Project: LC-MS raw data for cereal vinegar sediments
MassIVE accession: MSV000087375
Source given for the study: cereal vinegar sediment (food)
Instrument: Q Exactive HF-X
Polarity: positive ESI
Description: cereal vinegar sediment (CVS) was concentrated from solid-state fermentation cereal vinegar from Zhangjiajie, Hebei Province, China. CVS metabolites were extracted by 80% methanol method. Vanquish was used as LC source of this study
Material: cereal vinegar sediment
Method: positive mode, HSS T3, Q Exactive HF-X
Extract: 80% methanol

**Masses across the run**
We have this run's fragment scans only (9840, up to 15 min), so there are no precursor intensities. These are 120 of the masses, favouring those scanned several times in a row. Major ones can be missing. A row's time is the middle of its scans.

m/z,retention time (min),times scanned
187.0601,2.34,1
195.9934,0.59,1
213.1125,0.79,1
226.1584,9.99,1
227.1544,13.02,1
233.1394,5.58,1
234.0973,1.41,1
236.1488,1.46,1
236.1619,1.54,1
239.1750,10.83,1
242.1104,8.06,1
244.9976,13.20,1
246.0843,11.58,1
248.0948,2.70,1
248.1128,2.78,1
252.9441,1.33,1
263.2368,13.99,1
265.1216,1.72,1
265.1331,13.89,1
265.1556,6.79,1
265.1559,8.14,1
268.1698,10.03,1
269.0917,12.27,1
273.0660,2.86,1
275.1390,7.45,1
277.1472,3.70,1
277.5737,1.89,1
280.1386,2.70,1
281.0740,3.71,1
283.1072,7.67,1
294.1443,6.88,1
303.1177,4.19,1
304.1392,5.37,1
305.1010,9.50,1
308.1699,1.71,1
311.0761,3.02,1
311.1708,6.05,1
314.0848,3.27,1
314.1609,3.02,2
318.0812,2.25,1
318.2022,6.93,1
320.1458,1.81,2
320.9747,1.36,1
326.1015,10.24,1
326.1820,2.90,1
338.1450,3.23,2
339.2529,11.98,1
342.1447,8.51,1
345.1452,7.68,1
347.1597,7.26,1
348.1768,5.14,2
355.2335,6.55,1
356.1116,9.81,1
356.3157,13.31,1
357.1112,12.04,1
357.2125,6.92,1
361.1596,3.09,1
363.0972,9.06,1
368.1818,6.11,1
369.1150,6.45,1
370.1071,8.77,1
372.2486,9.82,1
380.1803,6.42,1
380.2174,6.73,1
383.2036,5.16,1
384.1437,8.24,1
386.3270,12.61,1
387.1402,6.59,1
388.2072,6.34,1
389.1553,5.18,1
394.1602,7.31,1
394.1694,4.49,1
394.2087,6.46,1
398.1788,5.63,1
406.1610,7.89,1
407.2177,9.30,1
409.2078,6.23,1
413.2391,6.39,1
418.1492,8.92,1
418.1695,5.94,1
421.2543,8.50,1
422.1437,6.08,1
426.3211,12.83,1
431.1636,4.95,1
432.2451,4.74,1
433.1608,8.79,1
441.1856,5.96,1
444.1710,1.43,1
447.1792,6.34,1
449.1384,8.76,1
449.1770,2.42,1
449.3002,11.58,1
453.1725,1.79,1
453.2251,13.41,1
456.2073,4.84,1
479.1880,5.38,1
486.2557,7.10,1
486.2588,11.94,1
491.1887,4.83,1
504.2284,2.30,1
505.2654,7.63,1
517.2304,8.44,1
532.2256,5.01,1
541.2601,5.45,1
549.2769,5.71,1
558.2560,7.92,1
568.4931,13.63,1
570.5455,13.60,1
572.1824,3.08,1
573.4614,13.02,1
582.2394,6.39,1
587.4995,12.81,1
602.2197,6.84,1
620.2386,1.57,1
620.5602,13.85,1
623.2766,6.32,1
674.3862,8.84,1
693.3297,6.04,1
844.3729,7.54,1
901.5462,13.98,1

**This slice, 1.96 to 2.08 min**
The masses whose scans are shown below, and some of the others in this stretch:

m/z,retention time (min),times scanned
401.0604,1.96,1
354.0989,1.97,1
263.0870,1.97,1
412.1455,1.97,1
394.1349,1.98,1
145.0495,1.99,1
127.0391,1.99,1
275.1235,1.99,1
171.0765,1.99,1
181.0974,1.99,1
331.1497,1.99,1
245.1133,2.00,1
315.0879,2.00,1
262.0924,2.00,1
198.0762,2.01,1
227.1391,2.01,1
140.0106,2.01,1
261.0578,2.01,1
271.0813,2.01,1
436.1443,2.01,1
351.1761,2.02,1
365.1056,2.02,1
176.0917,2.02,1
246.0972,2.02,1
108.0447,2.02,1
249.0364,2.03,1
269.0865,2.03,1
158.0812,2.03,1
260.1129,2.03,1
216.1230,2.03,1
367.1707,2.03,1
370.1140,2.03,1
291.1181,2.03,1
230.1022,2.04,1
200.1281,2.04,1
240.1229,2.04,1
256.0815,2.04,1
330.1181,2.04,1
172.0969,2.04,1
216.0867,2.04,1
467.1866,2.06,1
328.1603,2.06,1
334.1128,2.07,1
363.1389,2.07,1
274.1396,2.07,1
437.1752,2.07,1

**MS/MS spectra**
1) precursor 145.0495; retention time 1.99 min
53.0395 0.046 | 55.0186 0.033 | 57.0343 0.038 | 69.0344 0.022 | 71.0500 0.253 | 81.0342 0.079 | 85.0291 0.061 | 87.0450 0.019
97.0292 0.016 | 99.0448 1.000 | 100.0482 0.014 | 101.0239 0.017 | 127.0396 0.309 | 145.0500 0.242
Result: Fragments: 127.0396 C6H7O3+, 99.0448 C5H7O2+, 71.0500 C4H7O+. The ion is C6H9O4+.

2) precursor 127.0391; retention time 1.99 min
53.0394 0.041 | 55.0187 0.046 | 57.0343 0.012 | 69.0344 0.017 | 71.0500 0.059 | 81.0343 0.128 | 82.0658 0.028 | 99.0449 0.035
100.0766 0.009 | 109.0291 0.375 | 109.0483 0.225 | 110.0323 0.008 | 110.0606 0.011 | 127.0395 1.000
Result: The ion is C6H7O3+. Possibly formed in the source.

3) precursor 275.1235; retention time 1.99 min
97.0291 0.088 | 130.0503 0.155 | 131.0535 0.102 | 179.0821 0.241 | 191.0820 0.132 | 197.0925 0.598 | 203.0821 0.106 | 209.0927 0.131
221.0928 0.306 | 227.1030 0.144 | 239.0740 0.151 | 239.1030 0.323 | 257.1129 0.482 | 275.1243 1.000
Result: Fragment formulas: 239.1030 C11H15N2O4+, 221.0928 C11H13N2O3+, 197.0925 C9H13N2O3+. Likely formula C11H18N2O6 ([M+H]+, ion C11H19N2O6+).

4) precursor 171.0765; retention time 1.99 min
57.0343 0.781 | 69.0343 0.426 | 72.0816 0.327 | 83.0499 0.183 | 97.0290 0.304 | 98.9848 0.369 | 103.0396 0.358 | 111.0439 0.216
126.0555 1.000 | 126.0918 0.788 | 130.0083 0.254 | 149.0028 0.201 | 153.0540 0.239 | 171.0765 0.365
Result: Fragment formulas: 126.0555 C6H8NO2+, 69.0343 C4H5O+, 57.0343 C3H5O+. The ion is C7H11N2O3+.

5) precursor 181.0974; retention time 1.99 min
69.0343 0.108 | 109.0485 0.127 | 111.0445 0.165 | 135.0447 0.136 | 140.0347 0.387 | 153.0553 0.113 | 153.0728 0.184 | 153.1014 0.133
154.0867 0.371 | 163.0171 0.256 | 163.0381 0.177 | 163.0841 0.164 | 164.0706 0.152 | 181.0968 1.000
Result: Losses from the precursor: NH3 to 164.0706, HCN to 154.0867. Ion formula probably C9H13N2O2+. This ion alone may not settle the call.

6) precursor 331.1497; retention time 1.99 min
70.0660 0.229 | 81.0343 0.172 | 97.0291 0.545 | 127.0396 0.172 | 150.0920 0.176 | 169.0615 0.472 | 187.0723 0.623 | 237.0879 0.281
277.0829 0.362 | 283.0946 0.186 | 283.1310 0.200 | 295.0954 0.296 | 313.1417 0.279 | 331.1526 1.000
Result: Fragments: 187.0723 C7H11N2O4+, 97.0291 C5H5O2+. Ion formula probably C14H23N2O7+.

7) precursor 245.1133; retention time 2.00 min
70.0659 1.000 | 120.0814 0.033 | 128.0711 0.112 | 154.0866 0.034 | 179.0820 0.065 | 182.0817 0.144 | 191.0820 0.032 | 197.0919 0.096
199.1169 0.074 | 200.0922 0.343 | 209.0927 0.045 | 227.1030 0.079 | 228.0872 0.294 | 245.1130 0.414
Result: Losses from the precursor: NH3 to 228.0872, CH3NO to 200.0922. Fragments: 228.0872 C10H14NO5+, 227.1030 C10H15N2O4+, 200.0922 C9H14NO4+, 182.0817 C9H12NO3+, 128.0711 C6H10NO2+, 70.0659 C4H8N+. [M+H]+ of C10H16N2O5; a weak lead is Prolylglutamic acid, O=C(O)CCC(NC(=O)C1CCCN1)C(=O)O or something close to it. Class: Carboxylic acids and derivatives.
Chance of each structure for C10H16N2O5 [M+H]+: Prolylglutamic acid, O=C(O)CCC(NC(=O)C1CCCN1)C(=O)O, p=0.27; none of these, p=0.73

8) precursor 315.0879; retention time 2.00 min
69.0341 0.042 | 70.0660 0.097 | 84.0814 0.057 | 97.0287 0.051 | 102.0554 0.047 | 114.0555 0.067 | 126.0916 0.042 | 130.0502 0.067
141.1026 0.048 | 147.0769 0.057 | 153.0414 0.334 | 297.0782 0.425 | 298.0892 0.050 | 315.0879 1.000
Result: Losses from the precursor: H2O to 297.0782. Low-mass fragments fit 147.0769 C5H11N2O3+, 130.0502 C5H8NO3+, 114.0555 C5H8NO2+, 84.0814 C5H10N+, 70.0660 C4H8N+. No formula scored well. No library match.

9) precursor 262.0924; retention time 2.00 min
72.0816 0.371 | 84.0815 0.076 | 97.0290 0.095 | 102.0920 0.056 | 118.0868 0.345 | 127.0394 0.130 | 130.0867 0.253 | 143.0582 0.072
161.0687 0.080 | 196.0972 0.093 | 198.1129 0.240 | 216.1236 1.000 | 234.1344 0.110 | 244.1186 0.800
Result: Low-mass fragments fit 130.0867 C6H12NO2+, 127.0394 C6H7O3+, 118.0868 C5H12NO2+, 97.0290 C5H5O2+, 72.0816 C4H10N+. No formula scored well. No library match.

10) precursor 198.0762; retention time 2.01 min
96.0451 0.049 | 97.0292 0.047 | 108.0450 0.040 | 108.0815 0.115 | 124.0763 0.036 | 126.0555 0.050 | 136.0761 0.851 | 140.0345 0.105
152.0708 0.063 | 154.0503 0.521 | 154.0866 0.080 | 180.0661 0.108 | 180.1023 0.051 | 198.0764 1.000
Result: Fragments: 154.0503 C7H8NO3+, 136.0761 C8H10NO+. The ion is C9H12NO4+.

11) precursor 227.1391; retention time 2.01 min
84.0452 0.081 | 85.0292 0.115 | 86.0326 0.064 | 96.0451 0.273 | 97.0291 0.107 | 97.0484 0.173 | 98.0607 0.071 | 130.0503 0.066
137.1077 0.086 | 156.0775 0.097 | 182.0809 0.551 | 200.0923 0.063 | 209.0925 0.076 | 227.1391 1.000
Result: Losses from the precursor: C2H7N to 182.0809. Peaks explained: 96.0451 C5H6NO+, 85.0292 C4H5O2+. Ion formula probably C11H19N2O3+.

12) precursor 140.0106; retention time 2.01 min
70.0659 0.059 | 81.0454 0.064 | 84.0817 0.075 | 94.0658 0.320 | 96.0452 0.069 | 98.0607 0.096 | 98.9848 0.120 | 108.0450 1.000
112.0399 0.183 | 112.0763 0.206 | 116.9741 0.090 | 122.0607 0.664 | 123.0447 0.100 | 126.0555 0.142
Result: No formula scored well. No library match.

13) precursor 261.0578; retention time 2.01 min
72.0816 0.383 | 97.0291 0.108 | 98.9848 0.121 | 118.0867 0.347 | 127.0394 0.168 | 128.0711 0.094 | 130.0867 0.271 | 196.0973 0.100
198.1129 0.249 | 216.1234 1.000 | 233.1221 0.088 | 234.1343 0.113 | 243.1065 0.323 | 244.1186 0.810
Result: Low-mass fragments fit 97.0291 C5H5O2+. No formula scored well. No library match.

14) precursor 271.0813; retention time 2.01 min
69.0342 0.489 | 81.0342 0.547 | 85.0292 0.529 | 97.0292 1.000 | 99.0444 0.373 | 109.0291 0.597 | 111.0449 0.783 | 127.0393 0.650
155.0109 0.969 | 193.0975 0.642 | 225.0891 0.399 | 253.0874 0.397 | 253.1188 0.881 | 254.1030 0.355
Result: Losses from the precursor: C6H10O5 to 109.0291. Low-mass fragments fit 127.0393 C6H7O3+, 111.0449 C6H7O2+, 109.0291 C6H5O2+, 97.0292 C5H5O2+, 81.0342 C5H5O+. No formula scored well. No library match.

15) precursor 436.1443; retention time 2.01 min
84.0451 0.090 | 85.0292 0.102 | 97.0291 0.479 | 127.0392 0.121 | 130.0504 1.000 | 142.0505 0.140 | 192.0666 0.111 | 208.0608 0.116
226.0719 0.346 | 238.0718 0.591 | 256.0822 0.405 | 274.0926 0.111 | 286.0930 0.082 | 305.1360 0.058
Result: Fragment formulas: 238.0718 C11H12NO5+, 130.0504 C5H8NO3+, 97.0291 C5H5O2+. The ion is C17H26NO12+.

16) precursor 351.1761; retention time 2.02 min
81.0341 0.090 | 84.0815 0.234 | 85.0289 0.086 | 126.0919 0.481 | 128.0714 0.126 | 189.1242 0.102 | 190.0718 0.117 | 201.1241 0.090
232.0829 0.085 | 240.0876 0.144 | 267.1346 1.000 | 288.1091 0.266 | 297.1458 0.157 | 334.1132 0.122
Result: Assigned product ions: 288.1091 C12H18NO7+, 267.1346 C13H19N2O4+, 126.0919 C7H12NO+, 84.0815 C5H10N+. Likely formula C14H26N2O8 ([M+H]+, ion C14H27N2O8+).

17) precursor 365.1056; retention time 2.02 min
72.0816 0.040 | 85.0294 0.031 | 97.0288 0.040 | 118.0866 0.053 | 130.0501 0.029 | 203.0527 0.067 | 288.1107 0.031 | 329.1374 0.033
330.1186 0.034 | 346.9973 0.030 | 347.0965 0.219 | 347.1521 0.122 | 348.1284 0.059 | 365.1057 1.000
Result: Losses from the precursor: H2O to 347.0965, C6H10O5 to 203.0527. Fragment formulas: 347.0965 C12H20NaO10+, 203.0527 C6H12NaO6+, 97.0288 C5H5O2+, 85.0294 C4H5O2+. Likely formula C12H22O11 ([M+Na]+, ion C12H22NaO11+).

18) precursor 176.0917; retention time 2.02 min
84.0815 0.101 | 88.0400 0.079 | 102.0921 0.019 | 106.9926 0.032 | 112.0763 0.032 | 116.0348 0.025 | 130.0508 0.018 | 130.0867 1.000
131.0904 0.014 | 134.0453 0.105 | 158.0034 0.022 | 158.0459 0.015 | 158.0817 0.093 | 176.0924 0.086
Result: Peaks explained: 158.0817 C7H12NO3+, 134.0453 C4H8NO4+, 130.0867 C6H12NO2+, 84.0815 C5H10N+. Likely formula C7H13NO4 ([M+H]+, ion C7H14NO4+). Class: Carboxylic acids and derivatives.
Chance of each structure for C7H13NO4 [M+H]+: 2-(dimethylamino)pentanedioic acid, CN(C)C(CCC(=O)O)C(=O)O, p=0.19; 2-(ethylamino)pentanedioic acid, CCNC(CCC(=O)O)C(=O)O, p=0.03; none of these, p=0.78

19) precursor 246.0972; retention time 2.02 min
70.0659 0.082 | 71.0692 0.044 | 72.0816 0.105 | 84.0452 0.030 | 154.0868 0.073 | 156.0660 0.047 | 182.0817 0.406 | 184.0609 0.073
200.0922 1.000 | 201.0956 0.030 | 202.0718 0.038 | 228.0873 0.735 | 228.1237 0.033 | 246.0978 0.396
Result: Peaks explained: 228.0873 C10H14NO5+, 200.0922 C9H14NO4+. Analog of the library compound (O=C(O)C1CCCN1CC(O)C(O)C(O)CO); mass difference -4.0313, -H4. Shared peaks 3, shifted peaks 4. Ion C10H16NO6+, neutral C10H15NO6. The link is tentative.

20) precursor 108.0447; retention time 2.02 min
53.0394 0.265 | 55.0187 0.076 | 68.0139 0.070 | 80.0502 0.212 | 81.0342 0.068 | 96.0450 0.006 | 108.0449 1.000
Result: Losses from the precursor: HCN to 81.0342, CO to 80.0502. Fragments: 80.0502 C5H6N+, 68.0139 C3H2NO+, 55.0187 C3H3O+, 53.0394 C4H5+. Ion formula probably C6H6NO+.
Chance of each structure for C6H7NO2 [M+H-H2O]+: 3-amino-4-hydroxycyclohexa-2,5-dien-1-one, NC1=CC(=O)C=CC1O, p=0.17; 6-(hydroxymethyl)pyridin-3-ol, OCc1ccc(O)cn1, p=0.07; 2-(hydroxymethyl)-3H-pyridin-4-one, O=C1C=CN=C(CO)C1, p=0.05; none of these, p=0.71

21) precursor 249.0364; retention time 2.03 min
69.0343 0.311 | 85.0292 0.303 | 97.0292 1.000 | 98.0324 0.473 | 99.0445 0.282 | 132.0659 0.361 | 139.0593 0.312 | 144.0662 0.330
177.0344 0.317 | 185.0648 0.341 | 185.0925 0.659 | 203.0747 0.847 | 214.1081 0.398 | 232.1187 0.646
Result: Low-mass fragments fit 99.0445 C5H7O2+, 97.0292 C5H5O2+, 85.0292 C4H5O2+, 69.0343 C4H5O+. No formula scored well. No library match.

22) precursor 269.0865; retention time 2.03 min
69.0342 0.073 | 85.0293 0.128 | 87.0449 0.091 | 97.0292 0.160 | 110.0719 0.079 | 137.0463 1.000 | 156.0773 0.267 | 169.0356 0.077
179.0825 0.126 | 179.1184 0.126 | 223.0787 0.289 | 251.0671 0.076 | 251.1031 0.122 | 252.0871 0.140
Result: Low-mass fragments fit 156.0773 C6H10N3O2+, 110.0719 C5H8N3+, 97.0292 C5H5O2+, 87.0449 C4H7O2+, 85.0293 C4H5O2+. No formula scored well. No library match.

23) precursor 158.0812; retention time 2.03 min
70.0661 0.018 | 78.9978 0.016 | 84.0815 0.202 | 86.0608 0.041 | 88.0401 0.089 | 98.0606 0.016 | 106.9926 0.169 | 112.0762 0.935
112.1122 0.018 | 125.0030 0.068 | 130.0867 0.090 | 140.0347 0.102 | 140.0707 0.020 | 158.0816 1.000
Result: Comes out with scan 18, and together they fit one molecule, C7H13NO4, as [M+H]+ there and [M+H-H2O]+ here. So this ion is probably C7H12NO3+.

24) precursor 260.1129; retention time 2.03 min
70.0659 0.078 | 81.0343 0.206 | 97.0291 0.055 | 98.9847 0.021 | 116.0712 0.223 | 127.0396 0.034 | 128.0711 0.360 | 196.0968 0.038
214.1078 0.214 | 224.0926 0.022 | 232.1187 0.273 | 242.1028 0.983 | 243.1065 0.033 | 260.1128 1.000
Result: Assigned ions: 242.1028 C11H16NO5+, 232.1187 C10H18NO5+, 128.0711 C6H10NO2+, 116.0712 C5H10NO2+. The ion is C11H18NO6+. Class: Carboxylic acids and derivatives.

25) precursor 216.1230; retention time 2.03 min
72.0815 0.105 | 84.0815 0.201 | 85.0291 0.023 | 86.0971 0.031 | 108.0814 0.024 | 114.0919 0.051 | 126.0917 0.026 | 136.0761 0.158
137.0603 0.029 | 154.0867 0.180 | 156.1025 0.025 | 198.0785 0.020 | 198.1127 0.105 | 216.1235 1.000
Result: Fragments: 154.0867 C8H12NO2+, 136.0761 C8H10NO+, 84.0815 C5H10N+, 72.0815 C4H10N+. The ion is C10H18NO4+.

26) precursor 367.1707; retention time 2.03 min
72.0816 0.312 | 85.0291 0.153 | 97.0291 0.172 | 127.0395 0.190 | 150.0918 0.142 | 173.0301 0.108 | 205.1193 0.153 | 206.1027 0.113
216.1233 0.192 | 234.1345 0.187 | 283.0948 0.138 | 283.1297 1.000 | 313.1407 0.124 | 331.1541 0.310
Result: Losses from the precursor: 3 H2O to 313.1407, C6H10O5 to 205.1193. Fragments: 283.1297 C13H19N2O5+, 216.1233 C10H18NO4+, 72.0816 C4H10N+. Likely formula C14H26N2O9 ([M+H]+, ion C14H27N2O9+).

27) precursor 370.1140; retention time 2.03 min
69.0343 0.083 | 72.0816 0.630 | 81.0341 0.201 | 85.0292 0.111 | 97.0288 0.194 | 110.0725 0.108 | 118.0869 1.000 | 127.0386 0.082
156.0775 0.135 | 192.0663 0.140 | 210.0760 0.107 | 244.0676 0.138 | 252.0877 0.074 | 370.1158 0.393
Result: Low-mass fragments fit 156.0775 C6H10N3O2+, 118.0869 C5H12NO2+, 97.0288 C5H5O2+, 81.0341 C5H5O+, 72.0816 C4H10N+. Candidate ion formulas, none certain: C17H16N5O5+, score 0.10. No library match.

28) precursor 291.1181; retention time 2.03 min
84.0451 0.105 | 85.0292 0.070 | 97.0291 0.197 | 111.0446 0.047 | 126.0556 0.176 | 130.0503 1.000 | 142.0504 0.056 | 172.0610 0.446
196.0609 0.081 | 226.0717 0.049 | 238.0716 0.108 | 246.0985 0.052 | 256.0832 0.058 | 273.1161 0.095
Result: Low-mass fragments fit 130.0503 C5H8NO3+, 126.0556 C6H8NO2+, 97.0291 C5H5O2+, 85.0292 C4H5O2+, 84.0451 C4H6NO+. No formula scored well. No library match.

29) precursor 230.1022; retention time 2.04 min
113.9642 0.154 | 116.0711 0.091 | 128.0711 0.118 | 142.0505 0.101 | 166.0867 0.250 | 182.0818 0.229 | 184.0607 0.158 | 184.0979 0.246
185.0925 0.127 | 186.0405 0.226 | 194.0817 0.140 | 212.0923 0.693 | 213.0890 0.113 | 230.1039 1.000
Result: Fragments: 212.0923 C10H14NO4+, 186.0405 C7H8NO5+, 184.0979 C9H14NO3+, 184.0607 C8H10NO4+, 182.0818 C9H12NO3+, 166.0867 C9H12NO2+. Likely formula C10H15NO5 ([M+H]+, ion C10H16NO5+).

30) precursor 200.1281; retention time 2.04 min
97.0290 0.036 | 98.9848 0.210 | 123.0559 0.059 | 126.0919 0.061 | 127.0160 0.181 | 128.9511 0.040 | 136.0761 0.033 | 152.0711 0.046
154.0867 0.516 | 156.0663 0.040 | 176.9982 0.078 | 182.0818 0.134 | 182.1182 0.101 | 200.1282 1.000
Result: Fragment formulas: 182.1182 C10H16NO2+, 154.0867 C8H12NO2+, 152.0711 C8H10NO2+, 126.0919 C7H12NO+. The ion is C10H18NO3+.

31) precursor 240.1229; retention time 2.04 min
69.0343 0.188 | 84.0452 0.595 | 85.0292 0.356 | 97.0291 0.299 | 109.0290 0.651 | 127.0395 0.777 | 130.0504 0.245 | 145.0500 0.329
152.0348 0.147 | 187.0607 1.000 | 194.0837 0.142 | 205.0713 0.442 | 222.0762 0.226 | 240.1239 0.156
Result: Low-mass fragments fit 145.0500 C6H9O4+, 127.0395 C6H7O3+, 109.0290 C6H5O2+, 85.0292 C4H5O2+, 84.0452 C4H6NO+. No formula scored well. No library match.

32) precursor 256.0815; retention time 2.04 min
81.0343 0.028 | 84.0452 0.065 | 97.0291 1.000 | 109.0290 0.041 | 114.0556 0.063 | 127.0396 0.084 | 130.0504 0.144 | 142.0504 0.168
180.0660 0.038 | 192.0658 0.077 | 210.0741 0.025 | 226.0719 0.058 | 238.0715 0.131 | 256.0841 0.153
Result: Fragments: 142.0504 C6H8NO3+, 130.0504 C5H8NO3+, 97.0291 C5H5O2+. The ion is C11H14NO6+. Class: Carboxylic acids and derivatives.

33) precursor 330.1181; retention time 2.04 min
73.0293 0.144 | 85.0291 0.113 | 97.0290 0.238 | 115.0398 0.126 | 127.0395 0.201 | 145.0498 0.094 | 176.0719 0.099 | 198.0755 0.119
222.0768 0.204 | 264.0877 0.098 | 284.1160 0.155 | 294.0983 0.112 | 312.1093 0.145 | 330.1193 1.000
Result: Assigned product ions: 312.1093 C14H18NO7+, 222.0768 C11H12NO4+, 127.0395 C6H7O3+, 97.0290 C5H5O2+. The ion is C14H20NO8+.

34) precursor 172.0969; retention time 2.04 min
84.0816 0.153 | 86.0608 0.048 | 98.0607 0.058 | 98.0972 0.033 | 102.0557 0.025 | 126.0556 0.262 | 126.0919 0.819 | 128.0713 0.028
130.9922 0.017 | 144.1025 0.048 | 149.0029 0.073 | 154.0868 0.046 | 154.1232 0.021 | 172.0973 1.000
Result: Fragments: 126.0919 C7H12NO+, 126.0556 C6H8NO2+, 84.0816 C5H10N+. The ion is C8H14NO3+. Class: Carboxylic acids and derivatives.

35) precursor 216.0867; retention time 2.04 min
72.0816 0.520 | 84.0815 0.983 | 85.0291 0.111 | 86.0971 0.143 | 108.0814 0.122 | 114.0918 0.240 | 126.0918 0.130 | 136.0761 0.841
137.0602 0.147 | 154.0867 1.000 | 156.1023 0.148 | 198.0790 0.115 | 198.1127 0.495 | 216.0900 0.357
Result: Fragments: 154.0867 C8H12NO2+, 136.0761 C8H10NO+, 84.0815 C5H10N+. Likely formula C9H13NO5 ([M+H]+, ion C9H14NO5+).

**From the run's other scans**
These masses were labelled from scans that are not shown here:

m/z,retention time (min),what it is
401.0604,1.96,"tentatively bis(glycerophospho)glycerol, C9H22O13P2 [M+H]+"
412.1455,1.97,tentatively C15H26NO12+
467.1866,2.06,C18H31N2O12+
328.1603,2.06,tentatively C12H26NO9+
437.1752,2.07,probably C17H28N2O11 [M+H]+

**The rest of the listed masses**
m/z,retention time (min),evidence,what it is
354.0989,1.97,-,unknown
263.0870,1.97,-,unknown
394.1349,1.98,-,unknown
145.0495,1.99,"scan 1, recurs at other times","C6H9O4+ (perhaps background, or a peak's tail)"
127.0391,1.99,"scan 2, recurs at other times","C6H7O3+ (perhaps background, or a peak's tail)"
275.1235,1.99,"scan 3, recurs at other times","probably C11H18N2O6 [M+H]+ (perhaps background, or a peak's tail)"
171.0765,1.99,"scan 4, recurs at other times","C7H11N2O3+ (perhaps background, or a peak's tail)"
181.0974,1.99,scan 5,tentatively C9H13N2O2+
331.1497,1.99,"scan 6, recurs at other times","tentatively C14H23N2O7+ (perhaps background, or a peak's tail)"
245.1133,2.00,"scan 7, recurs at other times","tentatively Prolylglutamic acid or an isomer, C10H16N2O5 [M+H]+ (perhaps background, or a peak's tail)"
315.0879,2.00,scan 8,unknown
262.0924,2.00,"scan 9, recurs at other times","unknown (perhaps background, or a peak's tail)"
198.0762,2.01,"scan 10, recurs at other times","C9H12NO4+ (perhaps background, or a peak's tail)"
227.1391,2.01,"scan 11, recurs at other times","tentatively C11H19N2O3+ (perhaps background, or a peak's tail)"
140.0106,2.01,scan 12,unknown
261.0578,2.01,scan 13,unknown
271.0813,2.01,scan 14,unknown
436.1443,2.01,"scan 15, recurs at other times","C17H26NO12+ (perhaps background, or a peak's tail)"
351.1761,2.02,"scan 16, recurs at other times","probably C14H26N2O8 [M+H]+ (perhaps background, or a peak's tail)"
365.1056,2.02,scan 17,probably C12H22O11 [M+Na]+
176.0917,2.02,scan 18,probably C7H13NO4 [M+H]+
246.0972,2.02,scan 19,C10H16NO6+
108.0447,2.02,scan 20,tentatively C6H6NO+
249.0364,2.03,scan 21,unknown
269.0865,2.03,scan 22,unknown
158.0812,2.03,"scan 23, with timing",probably [M+H-H2O]+ of the molecule that gives 176.0917 (C7H13NO4)
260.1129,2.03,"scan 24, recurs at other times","C11H18NO6+ (perhaps background, or a peak's tail)"
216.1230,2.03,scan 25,C10H18NO4+
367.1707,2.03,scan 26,probably C14H26N2O9 [M+H]+
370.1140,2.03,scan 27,unknown
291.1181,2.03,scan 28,unknown
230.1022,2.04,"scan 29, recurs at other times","probably C10H15NO5 [M+H]+ (perhaps background, or a peak's tail)"
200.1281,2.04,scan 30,C10H18NO3+
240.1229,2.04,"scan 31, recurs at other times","unknown (perhaps background, or a peak's tail)"
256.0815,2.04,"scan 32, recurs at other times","C11H14NO6+ (perhaps background, or a peak's tail)"
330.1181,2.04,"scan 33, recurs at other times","C14H20NO8+ (perhaps background, or a peak's tail)"
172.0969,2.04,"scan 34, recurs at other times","C8H14NO3+ (perhaps background, or a peak's tail)"
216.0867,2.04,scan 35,probably C9H13NO5 [M+H]+
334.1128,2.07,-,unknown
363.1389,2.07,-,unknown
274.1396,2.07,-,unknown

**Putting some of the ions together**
- At 2.02 min, 2 masses probably come from one molecule, C7H13NO4: 176.0917 [M+H]+ and 158.0812 [M+H-H2O]+.